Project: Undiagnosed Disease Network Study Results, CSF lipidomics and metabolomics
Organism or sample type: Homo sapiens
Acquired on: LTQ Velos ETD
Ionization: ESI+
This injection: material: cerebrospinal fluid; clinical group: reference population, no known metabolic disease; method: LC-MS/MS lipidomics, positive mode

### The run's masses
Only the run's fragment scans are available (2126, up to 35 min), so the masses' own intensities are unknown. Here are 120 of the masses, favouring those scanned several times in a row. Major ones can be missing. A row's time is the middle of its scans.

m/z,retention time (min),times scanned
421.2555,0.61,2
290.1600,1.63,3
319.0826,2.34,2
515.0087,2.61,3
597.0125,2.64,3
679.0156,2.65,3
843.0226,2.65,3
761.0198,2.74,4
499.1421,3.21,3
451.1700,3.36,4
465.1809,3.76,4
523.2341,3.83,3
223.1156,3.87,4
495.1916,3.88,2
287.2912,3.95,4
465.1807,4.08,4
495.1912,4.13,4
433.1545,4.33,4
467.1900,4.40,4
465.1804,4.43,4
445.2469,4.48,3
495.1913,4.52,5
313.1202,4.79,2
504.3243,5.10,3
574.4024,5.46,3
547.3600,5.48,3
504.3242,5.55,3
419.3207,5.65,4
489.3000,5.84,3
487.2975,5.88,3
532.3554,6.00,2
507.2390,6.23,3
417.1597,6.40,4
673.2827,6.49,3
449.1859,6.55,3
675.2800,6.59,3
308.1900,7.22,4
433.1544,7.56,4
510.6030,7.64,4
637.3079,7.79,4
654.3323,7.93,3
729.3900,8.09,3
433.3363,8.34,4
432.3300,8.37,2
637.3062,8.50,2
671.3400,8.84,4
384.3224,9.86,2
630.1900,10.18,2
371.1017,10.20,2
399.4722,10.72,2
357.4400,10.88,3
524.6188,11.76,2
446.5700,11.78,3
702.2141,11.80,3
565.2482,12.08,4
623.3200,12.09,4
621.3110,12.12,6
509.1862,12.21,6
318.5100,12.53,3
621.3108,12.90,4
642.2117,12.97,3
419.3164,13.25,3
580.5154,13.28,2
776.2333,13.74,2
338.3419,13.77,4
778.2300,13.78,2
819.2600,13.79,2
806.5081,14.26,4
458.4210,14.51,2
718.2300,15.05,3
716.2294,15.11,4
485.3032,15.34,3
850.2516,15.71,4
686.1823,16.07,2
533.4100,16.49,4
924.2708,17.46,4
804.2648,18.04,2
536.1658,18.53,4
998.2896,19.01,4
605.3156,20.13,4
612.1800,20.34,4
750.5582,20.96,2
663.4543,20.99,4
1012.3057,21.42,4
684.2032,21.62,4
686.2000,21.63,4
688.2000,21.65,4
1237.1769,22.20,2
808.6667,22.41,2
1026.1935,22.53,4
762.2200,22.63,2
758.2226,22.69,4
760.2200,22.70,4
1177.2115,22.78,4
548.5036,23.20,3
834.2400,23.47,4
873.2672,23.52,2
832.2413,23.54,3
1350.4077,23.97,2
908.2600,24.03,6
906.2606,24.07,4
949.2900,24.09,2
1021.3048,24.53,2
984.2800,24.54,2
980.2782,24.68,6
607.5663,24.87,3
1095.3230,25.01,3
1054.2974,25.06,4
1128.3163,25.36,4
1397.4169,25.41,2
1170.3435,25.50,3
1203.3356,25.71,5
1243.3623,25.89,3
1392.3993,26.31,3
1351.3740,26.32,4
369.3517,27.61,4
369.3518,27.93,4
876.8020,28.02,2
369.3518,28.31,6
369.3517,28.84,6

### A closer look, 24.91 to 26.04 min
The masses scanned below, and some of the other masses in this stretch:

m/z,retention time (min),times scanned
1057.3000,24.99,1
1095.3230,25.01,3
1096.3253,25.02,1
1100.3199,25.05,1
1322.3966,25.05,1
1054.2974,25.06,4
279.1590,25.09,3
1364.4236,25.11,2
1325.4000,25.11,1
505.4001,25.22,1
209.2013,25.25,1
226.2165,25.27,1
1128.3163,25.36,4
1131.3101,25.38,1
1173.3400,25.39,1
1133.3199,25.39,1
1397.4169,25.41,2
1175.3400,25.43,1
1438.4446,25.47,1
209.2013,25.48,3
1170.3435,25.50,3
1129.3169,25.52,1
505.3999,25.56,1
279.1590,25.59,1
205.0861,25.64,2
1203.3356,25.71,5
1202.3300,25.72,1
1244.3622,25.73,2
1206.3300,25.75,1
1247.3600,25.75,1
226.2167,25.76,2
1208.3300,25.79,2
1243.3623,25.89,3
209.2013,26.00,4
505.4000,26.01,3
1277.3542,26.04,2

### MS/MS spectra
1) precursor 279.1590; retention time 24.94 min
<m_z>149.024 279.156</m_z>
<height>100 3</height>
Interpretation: Ion C16H23O4+, likely [M+H]+ of C16H22O4; structure open. Confidence 0.78. Class: Benzene and substituted derivatives.
Assigned peaks: m/z 149.024 C8H5O3+
Structure candidates for C16H22O4 [M+H]+, most likely first: 30% Dibutyl phthalate, CCCCOC(=O)c1ccccc1C(=O)OCCCC; 7% Octyl hydrogen phthalate, CCCCCCCCOC(=O)c1ccccc1C(=O)O; 6% Diisobutyl phthalate, CC(C)COC(=O)c1ccccc1C(=O)OCC(C)C; 57% not listed

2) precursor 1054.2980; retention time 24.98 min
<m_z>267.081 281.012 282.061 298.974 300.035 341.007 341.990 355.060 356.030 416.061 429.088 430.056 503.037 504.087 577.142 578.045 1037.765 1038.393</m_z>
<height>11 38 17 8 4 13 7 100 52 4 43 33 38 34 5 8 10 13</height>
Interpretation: Likely siloxane background ion. This scan alone may not settle the call. Confidence 0.93.

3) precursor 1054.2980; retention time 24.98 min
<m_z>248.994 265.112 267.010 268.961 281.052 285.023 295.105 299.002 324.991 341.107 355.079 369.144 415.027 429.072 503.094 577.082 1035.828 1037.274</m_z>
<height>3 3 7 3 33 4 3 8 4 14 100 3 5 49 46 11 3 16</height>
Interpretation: Likely siloxane background ion. This scan alone may not settle the call. Confidence 0.93.

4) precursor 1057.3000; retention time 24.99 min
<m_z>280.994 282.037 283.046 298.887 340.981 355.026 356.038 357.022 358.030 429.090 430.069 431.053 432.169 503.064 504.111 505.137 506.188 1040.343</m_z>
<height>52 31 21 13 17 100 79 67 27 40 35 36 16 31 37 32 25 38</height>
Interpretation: Likely siloxane background ion. This scan alone may not settle the call. Confidence 0.93.

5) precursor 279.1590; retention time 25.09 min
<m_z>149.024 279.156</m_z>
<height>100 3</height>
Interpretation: Ion C16H23O4+, likely [M+H]+ of C16H22O4; structure open. Confidence 0.78. Class: Benzene and substituted derivatives.
Assigned peaks: m/z 149.024 C8H5O3+; m/z 279.156 C16H23O4+ precursor
Structure candidates for C16H22O4 [M+H]+, most likely first: 30% Dibutyl phthalate, CCCCOC(=O)c1ccccc1C(=O)OCCCC; 7% Octyl hydrogen phthalate, CCCCCCCCOC(=O)c1ccccc1C(=O)O; 7% Diisobutyl phthalate, CC(C)COC(=O)c1ccccc1C(=O)OCC(C)C; 56% not listed

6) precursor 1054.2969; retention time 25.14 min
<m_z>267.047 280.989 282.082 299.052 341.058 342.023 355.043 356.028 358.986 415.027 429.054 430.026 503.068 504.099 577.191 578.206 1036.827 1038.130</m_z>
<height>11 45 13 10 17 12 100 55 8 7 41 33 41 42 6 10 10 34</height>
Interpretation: Likely siloxane background ion. This scan alone may not settle the call. Confidence 0.93.

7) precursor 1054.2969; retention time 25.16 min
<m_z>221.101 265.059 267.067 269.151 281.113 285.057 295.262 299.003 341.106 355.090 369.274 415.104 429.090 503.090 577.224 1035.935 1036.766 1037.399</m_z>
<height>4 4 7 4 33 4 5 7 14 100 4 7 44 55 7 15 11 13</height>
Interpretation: Likely siloxane background ion. This scan alone may not settle the call. Confidence 0.93.

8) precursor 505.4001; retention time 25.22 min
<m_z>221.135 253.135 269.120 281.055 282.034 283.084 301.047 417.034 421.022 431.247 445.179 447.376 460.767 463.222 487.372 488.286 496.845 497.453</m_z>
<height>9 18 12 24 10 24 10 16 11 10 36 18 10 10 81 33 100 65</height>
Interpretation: Tentative composition C30H53N2O4+. This scan alone may not settle the call.

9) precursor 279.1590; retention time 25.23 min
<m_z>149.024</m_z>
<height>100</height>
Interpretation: Ion C16H23O4+, likely [M+H]+ of C16H22O4; structure open. Confidence 0.78. Class: Benzene and substituted derivatives.
Assigned peaks: m/z 149.024 C8H5O3+
Structure candidates for C16H22O4 [M+H]+, most likely first: 30% Dibutyl phthalate, CCCCOC(=O)c1ccccc1C(=O)OCCCC; 6% Octyl hydrogen phthalate, CCCCCCCCOC(=O)c1ccccc1C(=O)O; 6% Diisobutyl phthalate, CC(C)COC(=O)c1ccccc1C(=O)OCC(C)C; 58% not listed

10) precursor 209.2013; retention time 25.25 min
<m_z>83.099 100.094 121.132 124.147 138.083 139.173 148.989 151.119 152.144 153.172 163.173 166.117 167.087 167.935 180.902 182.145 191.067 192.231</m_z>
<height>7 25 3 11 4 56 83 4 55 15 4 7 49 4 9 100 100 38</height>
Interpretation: Ion formula C13H25N2+; adduct and structure open. This scan alone may not settle the call.

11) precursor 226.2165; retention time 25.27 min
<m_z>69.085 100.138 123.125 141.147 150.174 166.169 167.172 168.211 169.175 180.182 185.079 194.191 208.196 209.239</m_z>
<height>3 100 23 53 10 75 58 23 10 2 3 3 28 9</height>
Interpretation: Tentative composition C14H28NO+. This scan alone may not settle the call. Some main peaks are unassigned, so the spectrum may be mixed.

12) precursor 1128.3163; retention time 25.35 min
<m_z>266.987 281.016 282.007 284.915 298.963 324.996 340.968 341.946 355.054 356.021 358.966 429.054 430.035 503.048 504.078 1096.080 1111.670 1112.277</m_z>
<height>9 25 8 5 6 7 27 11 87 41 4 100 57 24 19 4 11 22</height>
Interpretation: Likely siloxane background ion. This scan alone may not settle the call. Confidence 0.93.

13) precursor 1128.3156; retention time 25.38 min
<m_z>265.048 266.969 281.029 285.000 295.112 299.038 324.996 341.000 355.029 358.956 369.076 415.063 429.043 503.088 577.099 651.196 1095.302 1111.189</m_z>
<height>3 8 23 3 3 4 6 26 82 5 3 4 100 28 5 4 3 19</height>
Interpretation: Likely siloxane background ion. This scan alone may not settle the call. Confidence 0.93.

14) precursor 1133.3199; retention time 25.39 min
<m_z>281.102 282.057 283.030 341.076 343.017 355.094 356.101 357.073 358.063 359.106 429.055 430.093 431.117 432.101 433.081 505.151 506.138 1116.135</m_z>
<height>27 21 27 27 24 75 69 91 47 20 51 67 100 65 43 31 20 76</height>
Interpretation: Likely siloxane background ion. This scan alone may not settle the call. Confidence 0.93.

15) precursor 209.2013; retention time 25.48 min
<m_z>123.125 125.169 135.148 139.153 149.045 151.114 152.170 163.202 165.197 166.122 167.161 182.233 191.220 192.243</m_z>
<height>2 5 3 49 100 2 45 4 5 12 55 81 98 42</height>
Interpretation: Ion formula C13H25N2+; adduct and structure open. This scan alone may not settle the call.

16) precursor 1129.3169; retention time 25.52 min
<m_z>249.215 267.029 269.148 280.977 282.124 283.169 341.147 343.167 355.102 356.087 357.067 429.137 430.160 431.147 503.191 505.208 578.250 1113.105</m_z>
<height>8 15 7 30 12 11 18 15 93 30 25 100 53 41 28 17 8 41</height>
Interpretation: Likely siloxane background ion. This scan alone may not settle the call. Confidence 0.93.

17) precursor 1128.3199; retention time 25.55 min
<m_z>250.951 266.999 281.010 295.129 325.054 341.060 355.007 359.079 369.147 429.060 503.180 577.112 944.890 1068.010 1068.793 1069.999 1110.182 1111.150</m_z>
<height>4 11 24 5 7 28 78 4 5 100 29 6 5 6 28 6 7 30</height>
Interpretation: Likely siloxane background ion. This scan alone may not settle the call. Confidence 0.93.

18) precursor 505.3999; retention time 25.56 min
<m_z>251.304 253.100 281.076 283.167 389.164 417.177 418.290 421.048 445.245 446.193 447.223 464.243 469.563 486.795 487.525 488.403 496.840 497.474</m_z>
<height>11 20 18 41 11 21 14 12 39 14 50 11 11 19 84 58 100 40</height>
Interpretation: Tentative composition C30H53N2O4+. This scan alone may not settle the call. Some main peaks are unassigned, so the spectrum may be mixed.

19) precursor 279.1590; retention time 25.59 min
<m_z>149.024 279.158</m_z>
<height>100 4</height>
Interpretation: Ion C16H23O4+, likely [M+H]+ of C16H22O4; structure open. Confidence 0.78. Class: Benzene and substituted derivatives.
Assigned peaks: m/z 149.024 C8H5O3+; m/z 279.158 C16H23O4+ precursor

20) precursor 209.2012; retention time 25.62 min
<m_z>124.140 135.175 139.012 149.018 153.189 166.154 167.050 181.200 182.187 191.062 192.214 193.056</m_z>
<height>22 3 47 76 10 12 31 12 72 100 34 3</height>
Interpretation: Ion formula C13H25N2+; adduct and structure open. This scan alone may not settle the call.

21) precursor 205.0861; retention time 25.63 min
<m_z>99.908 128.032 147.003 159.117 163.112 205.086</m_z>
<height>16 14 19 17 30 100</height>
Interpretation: Tentative composition C12H13O3+.

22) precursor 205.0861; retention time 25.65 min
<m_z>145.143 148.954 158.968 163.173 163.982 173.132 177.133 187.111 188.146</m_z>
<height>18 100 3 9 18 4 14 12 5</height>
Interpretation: Tentative composition C12H13O3+. This scan alone may not settle the call. Some main peaks are unassigned, so the spectrum may be mixed.

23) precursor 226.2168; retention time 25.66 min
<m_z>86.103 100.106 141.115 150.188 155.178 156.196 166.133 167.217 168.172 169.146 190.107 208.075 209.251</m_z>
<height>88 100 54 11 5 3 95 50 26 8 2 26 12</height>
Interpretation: Tentative composition C14H28NO+. This scan alone may not settle the call. Some main peaks are unassigned, so the spectrum may be mixed.

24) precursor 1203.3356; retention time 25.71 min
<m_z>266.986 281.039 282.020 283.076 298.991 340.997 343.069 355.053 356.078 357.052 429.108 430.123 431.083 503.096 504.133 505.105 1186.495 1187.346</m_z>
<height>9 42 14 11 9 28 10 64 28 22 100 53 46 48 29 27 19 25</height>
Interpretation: Likely siloxane background ion. This scan alone may not settle the call. Confidence 0.93.

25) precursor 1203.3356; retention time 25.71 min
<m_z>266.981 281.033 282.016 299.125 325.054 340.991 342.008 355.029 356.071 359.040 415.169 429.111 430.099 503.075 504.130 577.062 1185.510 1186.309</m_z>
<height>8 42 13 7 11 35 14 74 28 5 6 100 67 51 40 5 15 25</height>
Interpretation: Likely siloxane background ion. This scan alone may not settle the call. Confidence 0.93.

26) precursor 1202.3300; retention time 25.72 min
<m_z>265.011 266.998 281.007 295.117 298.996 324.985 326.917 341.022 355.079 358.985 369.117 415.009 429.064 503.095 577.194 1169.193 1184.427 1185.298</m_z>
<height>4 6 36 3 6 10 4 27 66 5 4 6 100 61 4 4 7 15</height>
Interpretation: Likely siloxane background ion. This scan alone may not settle the call. Confidence 0.93.

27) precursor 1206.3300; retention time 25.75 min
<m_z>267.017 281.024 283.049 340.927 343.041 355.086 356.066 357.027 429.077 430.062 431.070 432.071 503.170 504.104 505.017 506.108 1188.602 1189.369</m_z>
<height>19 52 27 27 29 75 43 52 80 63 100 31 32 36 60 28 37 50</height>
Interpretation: Likely siloxane background ion. This scan alone may not settle the call. Confidence 0.93.

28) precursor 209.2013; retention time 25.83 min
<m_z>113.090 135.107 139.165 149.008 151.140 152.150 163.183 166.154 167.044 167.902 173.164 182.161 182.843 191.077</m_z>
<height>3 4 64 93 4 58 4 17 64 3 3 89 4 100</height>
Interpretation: Ion formula C13H25N2+; adduct and structure open. This scan alone may not settle the call.

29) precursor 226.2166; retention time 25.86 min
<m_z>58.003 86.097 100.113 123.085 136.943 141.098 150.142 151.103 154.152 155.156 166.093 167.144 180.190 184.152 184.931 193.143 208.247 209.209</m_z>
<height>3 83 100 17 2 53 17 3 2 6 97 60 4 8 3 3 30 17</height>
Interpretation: Precursor loses C3H9N to 167.144. Fragments with one fitting formula: 86.097 C5H12N+.

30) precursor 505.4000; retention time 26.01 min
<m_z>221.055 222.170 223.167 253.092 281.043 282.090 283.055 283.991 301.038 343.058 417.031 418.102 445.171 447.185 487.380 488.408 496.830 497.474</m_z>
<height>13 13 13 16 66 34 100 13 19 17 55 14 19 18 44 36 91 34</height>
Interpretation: Tentative composition C30H53N2O4+. This scan alone may not settle the call. Some main peaks are unassigned, so the spectrum may be mixed.

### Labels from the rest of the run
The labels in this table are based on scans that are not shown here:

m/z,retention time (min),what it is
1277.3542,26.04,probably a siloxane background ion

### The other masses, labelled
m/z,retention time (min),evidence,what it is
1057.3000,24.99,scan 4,probably a siloxane background ion
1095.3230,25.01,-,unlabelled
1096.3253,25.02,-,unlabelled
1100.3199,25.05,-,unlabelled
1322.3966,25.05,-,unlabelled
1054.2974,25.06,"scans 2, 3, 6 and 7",probably a siloxane background ion
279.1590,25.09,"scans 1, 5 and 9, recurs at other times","probably C16H22O4 [M+H]+ (perhaps background, or a peak's tail)"
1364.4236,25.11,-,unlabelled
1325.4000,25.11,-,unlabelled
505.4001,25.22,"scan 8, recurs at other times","tentatively C30H53N2O4+ (perhaps background, or a peak's tail)"
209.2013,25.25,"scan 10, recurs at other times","probably C13H25N2+ (perhaps background, or a peak's tail)"
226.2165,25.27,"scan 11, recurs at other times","tentatively C14H28NO+ (the spectrum may be mixed) (perhaps background, or a peak's tail)"
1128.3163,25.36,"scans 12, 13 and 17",probably a siloxane background ion
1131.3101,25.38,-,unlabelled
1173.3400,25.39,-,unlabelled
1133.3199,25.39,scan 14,probably a siloxane background ion
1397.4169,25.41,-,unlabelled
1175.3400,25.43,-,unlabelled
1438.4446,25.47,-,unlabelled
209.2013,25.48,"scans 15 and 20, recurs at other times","probably C13H25N2+ (perhaps background, or a peak's tail)"
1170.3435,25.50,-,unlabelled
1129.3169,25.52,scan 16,probably a siloxane background ion
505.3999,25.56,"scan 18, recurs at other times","tentatively C30H53N2O4+ (the spectrum may be mixed) (perhaps background, or a peak's tail)"
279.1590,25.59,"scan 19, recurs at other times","probably C16H22O4 [M+H]+ (perhaps background, or a peak's tail)"
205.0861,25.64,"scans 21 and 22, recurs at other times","tentatively C12H13O3+ (perhaps background, or a peak's tail)"
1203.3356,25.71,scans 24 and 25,probably a siloxane background ion
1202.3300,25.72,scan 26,probably a siloxane background ion
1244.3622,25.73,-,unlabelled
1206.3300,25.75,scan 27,probably a siloxane background ion
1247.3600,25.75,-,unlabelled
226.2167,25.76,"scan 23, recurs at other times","tentatively C14H28NO+ (the spectrum may be mixed) (perhaps background, or a peak's tail)"
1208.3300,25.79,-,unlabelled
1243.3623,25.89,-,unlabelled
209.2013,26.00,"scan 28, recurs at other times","probably C13H25N2+ (perhaps background, or a peak's tail)"
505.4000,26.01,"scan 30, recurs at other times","tentatively C30H53N2O4+ (the spectrum may be mixed) (perhaps background, or a peak's tail)"